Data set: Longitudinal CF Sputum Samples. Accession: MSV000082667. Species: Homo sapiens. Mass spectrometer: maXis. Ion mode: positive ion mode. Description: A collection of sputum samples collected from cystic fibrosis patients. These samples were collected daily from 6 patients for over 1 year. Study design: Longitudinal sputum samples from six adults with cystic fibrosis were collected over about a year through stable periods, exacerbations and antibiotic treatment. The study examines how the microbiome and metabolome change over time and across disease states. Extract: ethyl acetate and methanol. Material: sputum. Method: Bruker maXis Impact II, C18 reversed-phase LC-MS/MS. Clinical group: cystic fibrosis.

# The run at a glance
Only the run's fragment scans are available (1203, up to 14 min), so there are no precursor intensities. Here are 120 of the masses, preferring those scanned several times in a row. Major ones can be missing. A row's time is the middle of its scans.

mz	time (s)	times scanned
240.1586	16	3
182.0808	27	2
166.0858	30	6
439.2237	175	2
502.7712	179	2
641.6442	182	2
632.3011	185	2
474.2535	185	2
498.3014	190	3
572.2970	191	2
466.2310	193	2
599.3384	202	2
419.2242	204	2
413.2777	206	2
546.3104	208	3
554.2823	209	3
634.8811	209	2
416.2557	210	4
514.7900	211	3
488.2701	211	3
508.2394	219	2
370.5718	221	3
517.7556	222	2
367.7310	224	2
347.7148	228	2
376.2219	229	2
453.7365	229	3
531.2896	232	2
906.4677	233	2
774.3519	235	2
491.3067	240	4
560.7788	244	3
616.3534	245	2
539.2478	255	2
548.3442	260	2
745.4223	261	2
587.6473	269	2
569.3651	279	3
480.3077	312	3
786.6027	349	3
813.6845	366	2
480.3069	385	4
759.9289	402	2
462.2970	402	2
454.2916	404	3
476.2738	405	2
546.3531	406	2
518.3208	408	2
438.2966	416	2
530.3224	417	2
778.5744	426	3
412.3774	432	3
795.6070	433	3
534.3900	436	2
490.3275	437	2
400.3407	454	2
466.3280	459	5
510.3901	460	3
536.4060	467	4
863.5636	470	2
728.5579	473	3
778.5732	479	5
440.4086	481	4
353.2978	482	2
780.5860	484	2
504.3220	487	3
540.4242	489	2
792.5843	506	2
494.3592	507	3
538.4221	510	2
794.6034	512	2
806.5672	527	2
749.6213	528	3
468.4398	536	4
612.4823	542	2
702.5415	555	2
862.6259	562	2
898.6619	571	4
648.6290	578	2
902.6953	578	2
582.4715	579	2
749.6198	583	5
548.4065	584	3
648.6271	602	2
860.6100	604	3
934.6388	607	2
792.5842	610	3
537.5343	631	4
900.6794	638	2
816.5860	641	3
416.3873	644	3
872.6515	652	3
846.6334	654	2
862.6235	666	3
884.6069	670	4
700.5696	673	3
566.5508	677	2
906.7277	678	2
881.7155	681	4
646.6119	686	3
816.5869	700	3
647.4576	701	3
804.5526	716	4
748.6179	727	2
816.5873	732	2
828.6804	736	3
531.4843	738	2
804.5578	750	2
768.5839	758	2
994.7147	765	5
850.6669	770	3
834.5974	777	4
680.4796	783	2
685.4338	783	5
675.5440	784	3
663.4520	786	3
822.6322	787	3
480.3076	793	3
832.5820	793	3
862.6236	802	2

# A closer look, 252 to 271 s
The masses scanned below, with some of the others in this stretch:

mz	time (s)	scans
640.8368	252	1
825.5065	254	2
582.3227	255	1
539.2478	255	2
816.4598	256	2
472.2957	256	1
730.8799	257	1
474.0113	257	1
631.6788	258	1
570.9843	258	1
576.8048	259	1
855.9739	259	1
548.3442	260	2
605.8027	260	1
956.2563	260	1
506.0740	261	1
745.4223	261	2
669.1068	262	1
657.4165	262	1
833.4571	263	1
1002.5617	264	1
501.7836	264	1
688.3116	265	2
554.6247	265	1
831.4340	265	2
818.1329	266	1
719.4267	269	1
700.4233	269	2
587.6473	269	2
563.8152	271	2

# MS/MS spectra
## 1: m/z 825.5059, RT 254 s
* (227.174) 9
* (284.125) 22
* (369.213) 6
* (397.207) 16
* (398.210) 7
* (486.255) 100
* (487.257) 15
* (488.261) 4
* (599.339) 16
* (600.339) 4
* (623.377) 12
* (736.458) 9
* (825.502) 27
Tentative composition C39H69N8O11+. Estimated probability 0.76.
Peak assignments: 227.174: C12H23N2O2+; 486.255: C21H36N5O8+; 736.458: C36H62N7O9+ loss of C3H7NO2; 825.502: precursor

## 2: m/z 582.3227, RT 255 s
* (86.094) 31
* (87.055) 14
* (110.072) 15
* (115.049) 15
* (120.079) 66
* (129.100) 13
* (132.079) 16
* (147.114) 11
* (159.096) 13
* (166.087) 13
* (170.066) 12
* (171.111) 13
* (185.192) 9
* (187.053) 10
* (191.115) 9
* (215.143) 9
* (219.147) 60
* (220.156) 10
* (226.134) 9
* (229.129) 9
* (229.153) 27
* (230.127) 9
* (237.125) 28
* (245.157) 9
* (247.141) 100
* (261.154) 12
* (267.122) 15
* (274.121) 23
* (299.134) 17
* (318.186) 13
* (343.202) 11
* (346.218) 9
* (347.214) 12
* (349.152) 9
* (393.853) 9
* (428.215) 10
Low-mass fragments fit 115.049 C4H7N2O2+, 87.055 C3H7N2O+. No formula scored well. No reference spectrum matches.

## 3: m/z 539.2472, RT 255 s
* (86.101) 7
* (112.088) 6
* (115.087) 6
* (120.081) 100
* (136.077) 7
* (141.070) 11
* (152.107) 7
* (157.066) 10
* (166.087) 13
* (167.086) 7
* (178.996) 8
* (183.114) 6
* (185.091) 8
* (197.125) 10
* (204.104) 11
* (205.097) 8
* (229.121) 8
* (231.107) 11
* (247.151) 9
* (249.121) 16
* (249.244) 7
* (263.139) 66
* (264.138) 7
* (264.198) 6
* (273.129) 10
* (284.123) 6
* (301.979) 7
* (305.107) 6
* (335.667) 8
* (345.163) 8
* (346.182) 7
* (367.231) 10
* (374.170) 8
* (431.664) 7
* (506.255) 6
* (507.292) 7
Tentative composition C28H35N4O7+. This scan alone may not settle the call. Estimated probability 0.78.
Peak assignments: 120.081: C8H10N+; 141.070: C11H9+; 152.107: C9H14NO+; 166.087: C9H12NO2+; 185.091: C8H13N2O3+; 197.125: C5H17N4O4+; 205.097: C11H13N2O2+; 229.121: C15H17O2+; 231.107: C8H15N4O4+; 263.139: C14H19N2O3+; 264.138: C18H18NO+; 284.123: C12H18N3O5+; 305.107: C10H17N4O7+; 374.170: C19H24N3O5+ loss of C9H11NO2

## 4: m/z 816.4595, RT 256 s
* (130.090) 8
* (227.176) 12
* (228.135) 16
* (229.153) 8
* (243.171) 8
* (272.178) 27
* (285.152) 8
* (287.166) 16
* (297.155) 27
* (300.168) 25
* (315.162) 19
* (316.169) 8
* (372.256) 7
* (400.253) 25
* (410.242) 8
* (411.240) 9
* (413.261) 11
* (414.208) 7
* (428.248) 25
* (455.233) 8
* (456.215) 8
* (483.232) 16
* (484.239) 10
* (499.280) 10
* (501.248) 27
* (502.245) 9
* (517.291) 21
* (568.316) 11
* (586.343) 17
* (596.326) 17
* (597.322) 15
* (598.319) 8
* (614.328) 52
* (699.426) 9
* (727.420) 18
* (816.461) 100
Tentative composition C39H62N9O10+. Estimated probability 0.52.
Peak assignments: 227.176: C12H23N2O2+; 229.153: C11H21N2O3+; 243.171: C12H23N2O3+; 287.166: C7H23N6O6+; 300.168: C13H18N9+; 372.256: C12H34N7O6+; 456.215: C13H30N9O9+; 501.248: C28H37O8+; 699.426: C33H59N6O10+ loss of C6H3N3; 816.461: precursor

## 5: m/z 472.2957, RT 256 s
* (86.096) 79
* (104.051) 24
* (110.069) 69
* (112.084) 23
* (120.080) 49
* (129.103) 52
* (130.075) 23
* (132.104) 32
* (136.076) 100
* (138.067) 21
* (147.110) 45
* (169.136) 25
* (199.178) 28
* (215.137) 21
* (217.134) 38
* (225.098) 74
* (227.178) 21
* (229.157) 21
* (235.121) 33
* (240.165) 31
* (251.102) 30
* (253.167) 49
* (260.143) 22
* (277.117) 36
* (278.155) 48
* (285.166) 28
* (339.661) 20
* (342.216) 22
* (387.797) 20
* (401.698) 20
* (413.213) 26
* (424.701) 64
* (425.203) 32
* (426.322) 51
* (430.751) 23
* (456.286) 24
Low-mass fragments fit 136.076 C8H10NO+, 120.080 C8H10N+, 86.096 C5H12N+. Often a marker: 136.076 (tyrosine immonium), 120.080 (phenylalanine immonium), 86.096 (leucine or isoleucine immonium); isomers are possible. No formula scored well. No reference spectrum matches.

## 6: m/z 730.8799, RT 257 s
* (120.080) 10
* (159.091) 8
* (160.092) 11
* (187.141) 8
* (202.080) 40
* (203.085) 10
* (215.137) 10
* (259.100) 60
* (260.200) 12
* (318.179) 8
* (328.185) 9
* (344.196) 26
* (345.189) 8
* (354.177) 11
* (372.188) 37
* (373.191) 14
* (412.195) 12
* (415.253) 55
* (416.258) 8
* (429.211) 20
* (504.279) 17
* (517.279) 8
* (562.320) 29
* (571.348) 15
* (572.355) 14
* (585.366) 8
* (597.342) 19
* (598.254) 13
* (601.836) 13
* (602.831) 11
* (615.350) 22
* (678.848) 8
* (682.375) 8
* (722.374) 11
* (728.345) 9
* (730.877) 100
Losses from the precursor: C5H7NO3 to 601.836. Low-mass fragments fit 159.091 C10H11N2+, 120.080 C8H10N+. Often a marker: 120.080 (phenylalanine immonium); isomers are possible. No formula scored well. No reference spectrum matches.

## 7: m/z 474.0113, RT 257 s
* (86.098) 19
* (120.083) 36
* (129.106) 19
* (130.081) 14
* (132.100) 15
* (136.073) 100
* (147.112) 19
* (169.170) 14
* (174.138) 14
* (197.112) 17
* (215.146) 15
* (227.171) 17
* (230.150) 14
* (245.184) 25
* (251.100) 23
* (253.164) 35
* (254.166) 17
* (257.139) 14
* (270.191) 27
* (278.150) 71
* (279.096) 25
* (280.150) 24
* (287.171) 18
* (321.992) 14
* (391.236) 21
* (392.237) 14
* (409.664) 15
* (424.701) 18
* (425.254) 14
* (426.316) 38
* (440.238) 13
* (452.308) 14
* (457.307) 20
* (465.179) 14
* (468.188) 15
Low-mass fragments fit 169.170 C10H21N2+, 147.112 C6H15N2O2+. No formula scored well. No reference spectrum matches.

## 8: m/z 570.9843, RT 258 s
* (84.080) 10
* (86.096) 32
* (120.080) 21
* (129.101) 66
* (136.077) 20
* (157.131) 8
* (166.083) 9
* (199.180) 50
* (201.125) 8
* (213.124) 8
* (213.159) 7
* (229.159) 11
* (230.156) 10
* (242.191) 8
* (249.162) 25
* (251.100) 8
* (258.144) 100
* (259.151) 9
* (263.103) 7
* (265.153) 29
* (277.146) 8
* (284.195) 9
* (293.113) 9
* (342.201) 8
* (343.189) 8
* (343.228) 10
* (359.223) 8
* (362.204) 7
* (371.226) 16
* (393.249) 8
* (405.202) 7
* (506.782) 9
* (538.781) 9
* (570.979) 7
Low-mass fragments fit 120.080 C8H10N+, 86.096 C5H12N+, 84.080 C5H10N+. Often a marker: 120.080 (phenylalanine immonium), 86.096 (leucine or isoleucine immonium); isomers are possible. No formula scored well. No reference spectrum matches.

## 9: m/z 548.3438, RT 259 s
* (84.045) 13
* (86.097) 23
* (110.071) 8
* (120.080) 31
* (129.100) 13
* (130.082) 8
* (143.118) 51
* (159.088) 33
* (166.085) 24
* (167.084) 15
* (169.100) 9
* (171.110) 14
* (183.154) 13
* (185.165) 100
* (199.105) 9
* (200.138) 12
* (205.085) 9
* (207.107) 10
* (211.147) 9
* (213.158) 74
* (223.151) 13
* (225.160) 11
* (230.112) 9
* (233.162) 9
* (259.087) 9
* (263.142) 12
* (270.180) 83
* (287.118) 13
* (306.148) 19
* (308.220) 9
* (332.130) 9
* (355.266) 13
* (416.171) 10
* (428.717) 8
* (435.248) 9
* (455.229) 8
Ion C28H46N5O6+, likely [M+H]+ of C28H45N5O6; structure open. Estimated probability 0.93. Class: Polypeptides. This scan alone may not settle the call.
Peak assignments: 84.045: C4H6NO+; 86.097: C5H12N+; 110.071: C5H8N3+; 120.080: C8H10N+; 143.118: C7H15N2O+; 159.088: C5H11N4O2+; 166.085: C7H10N4O+•; 167.084: C13H11+; 169.100: C13H13+; 185.165: C10H21N2O+; 200.138: C9H18N3O2+; 205.085: C12H13O3+; 211.147: C16H19+; 213.158: C11H21N2O2+; 225.160: C12H21N2O2+; 230.112: C9H16N3O4+; 259.087: C17H11N2O+; 263.142: C19H19O+; 270.180: C13H24N3O3+; 287.118: C19H15N2O+; 308.220: C18H30NO3+; 435.248: C23H35N2O6+ loss of C5H11N3

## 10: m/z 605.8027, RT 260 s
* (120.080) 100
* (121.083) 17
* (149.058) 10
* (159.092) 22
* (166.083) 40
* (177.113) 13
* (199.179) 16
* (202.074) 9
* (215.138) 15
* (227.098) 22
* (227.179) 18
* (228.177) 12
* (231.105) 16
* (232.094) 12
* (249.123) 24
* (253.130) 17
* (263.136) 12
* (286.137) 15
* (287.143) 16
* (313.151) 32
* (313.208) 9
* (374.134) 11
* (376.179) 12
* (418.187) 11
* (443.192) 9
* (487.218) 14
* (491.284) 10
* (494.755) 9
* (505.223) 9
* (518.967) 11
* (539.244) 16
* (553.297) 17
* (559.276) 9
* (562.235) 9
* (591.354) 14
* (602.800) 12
Low-mass fragments fit 159.092 C10H11N2+, 120.080 C8H10N+. Often a marker: 159.092 (tryptophan immonium), 120.080 (phenylalanine immonium); isomers are possible. No formula scored well. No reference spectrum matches.

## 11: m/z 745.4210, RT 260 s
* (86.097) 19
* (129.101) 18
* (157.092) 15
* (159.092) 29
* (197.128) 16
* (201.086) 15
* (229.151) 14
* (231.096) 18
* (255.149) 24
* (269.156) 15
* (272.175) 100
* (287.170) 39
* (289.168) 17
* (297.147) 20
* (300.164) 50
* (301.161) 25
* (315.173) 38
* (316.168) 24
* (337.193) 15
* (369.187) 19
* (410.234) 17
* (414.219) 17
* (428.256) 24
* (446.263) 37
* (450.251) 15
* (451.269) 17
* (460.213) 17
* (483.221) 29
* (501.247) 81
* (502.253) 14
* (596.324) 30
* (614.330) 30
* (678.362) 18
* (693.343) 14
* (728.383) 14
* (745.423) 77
Ion C36H57N8O9+, likely [M+H]+ of C36H56N8O9; structure open. Estimated probability 0.87. Class: Polypeptides. This scan alone may not settle the call.
Peak assignments: 86.097: C5H12N+; 129.101: C6H13N2O+; 159.092: C10H11N2+; 197.128: C10H17N2O2+; 201.086: C8H13N2O4+; 231.096: C9H15N2O5+; 255.149: C16H19N2O+; 269.156: C7H21N6O5+; 272.175: C16H22N3O+; 287.170: C12H23N4O4+; 289.168: C20H21N2+; 297.147: C19H21O3+; 316.168: C22H22NO+; 410.234: C14H32N7O7+; 414.219: C14H32N5O9+; 428.256: C29H34NO2+; 460.213: C17H30N7O8+; 483.221: C25H31N4O6+; 596.324: C35H42N5O4+; 678.362: C35H48N7O7+; 745.423: precursor

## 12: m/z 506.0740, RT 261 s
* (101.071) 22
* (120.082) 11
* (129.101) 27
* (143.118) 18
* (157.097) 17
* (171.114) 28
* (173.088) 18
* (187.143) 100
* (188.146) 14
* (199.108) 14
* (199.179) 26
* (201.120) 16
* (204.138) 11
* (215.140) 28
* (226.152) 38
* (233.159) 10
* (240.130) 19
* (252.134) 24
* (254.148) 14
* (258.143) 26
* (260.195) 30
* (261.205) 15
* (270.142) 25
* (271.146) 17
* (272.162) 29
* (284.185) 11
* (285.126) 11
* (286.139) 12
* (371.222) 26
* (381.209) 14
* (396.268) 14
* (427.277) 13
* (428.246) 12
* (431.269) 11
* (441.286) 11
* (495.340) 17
Low-mass fragments fit 143.118 C7H15N2O+, 101.071 C4H9N2O+. No formula scored well. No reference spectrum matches.

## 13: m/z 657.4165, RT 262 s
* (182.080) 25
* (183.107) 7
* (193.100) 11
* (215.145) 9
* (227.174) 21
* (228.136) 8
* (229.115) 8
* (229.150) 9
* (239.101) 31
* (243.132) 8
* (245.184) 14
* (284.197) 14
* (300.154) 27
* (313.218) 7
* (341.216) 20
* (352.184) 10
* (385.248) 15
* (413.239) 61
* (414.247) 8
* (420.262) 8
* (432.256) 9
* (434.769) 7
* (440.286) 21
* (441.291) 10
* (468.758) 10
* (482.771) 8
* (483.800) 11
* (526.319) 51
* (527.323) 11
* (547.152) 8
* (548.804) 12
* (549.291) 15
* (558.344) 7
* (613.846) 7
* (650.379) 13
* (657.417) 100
Tentative composition C31H57N6O9+. Estimated probability 0.59.
Chance of each structure for C31H56N6O9 [M+H]+: CCC(C)C(N)C(=O)NC(CCC(=O)O)C(=O)NCC(=O)NC(C(=O)NC(C(=O)NC(CC(C)C)C(=O)O)C(C)CC)C(C)CC (in silico): 5%; CCC(C)C(NC(=O)C(C)NC(=O)C(CC(C)C)NC(=O)C(CC(C)C)NC(=O)C(CC(=O)O)NC(=O)C(N)CC(C)C)C(=O)O: 5%; something else: 90%
Peak assignments: 182.080: C9H12NO3+; 183.107: C4H15N4O4+; 193.100: C15H13+; 227.174: C12H23N2O2+; 229.115: C8H15N5O3+•; 243.132: C9H17N5O3+•; 245.184: C12H25N2O3+; 284.197: C14H26N3O3+; 300.154: C13H22N3O5+; 313.218: C10H29N6O5+; 413.239: C19H33N4O6+; 414.247: C21H36NO7+; 420.262: C23H36N2O5+•; 657.417: precursor

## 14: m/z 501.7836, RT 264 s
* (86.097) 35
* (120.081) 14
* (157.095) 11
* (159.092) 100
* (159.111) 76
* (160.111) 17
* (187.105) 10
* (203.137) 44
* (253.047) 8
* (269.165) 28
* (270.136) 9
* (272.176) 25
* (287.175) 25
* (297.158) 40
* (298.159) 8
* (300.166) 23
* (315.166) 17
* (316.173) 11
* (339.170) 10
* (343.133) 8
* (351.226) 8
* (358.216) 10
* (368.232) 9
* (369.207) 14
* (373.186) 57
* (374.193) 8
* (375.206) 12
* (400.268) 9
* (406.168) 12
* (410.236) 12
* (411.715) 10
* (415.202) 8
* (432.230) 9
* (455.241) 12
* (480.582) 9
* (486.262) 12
Low-mass fragments fit 159.092 C10H11N2+, 86.097 C5H12N+. Often a marker: 159.092 (tryptophan immonium), 86.097 (leucine or isoleucine immonium); isomers are possible. No formula scored well. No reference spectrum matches.

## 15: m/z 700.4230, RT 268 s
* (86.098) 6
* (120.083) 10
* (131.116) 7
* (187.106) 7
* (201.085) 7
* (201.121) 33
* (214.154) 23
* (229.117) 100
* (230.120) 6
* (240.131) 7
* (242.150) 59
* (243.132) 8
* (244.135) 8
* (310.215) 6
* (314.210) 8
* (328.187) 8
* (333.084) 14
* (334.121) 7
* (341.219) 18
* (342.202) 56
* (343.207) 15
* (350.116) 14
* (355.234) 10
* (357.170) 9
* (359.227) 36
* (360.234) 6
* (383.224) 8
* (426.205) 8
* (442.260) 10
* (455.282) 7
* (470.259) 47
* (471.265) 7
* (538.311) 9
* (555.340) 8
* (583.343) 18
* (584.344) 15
Composition C32H58N7O10+; not identified further. Estimated probability 0.96. Class: Carboxylic acids and derivatives.
Peak assignments: 214.154: C10H20N3O2+; 229.117: C10H17N2O4+; 240.131: C6H18N5O5+; 310.215: C21H28NO+; 314.210: C20H28NO2+; 350.116: C24H16NO2+; 359.227: C16H31N4O5+; 360.234: C14H30N7O4+; 383.224: C13H31N6O7+; 442.260: C15H36N7O8+; 470.259: C21H36N5O7+; 538.311: C27H44N3O8+ loss of C5H14N4O2

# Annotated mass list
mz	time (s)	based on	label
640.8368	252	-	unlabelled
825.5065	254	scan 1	tentatively C39H69N8O11+
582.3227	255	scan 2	unlabelled
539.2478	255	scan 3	tentatively C28H35N4O7+
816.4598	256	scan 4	tentatively C39H62N9O10+
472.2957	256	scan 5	unlabelled
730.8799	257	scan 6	unlabelled
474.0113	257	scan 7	unlabelled
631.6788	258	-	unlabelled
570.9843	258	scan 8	unlabelled
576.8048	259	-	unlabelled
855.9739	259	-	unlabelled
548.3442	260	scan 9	probably C28H45N5O6 [M+H]+
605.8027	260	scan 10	unlabelled
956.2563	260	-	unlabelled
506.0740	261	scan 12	unlabelled
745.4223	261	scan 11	probably C36H56N8O9 [M+H]+
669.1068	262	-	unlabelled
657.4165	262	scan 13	tentatively C31H57N6O9+
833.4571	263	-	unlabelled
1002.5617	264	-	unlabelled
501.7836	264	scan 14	unlabelled
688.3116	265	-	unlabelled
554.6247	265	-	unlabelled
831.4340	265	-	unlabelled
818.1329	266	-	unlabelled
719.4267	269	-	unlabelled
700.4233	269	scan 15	C32H58N7O10+
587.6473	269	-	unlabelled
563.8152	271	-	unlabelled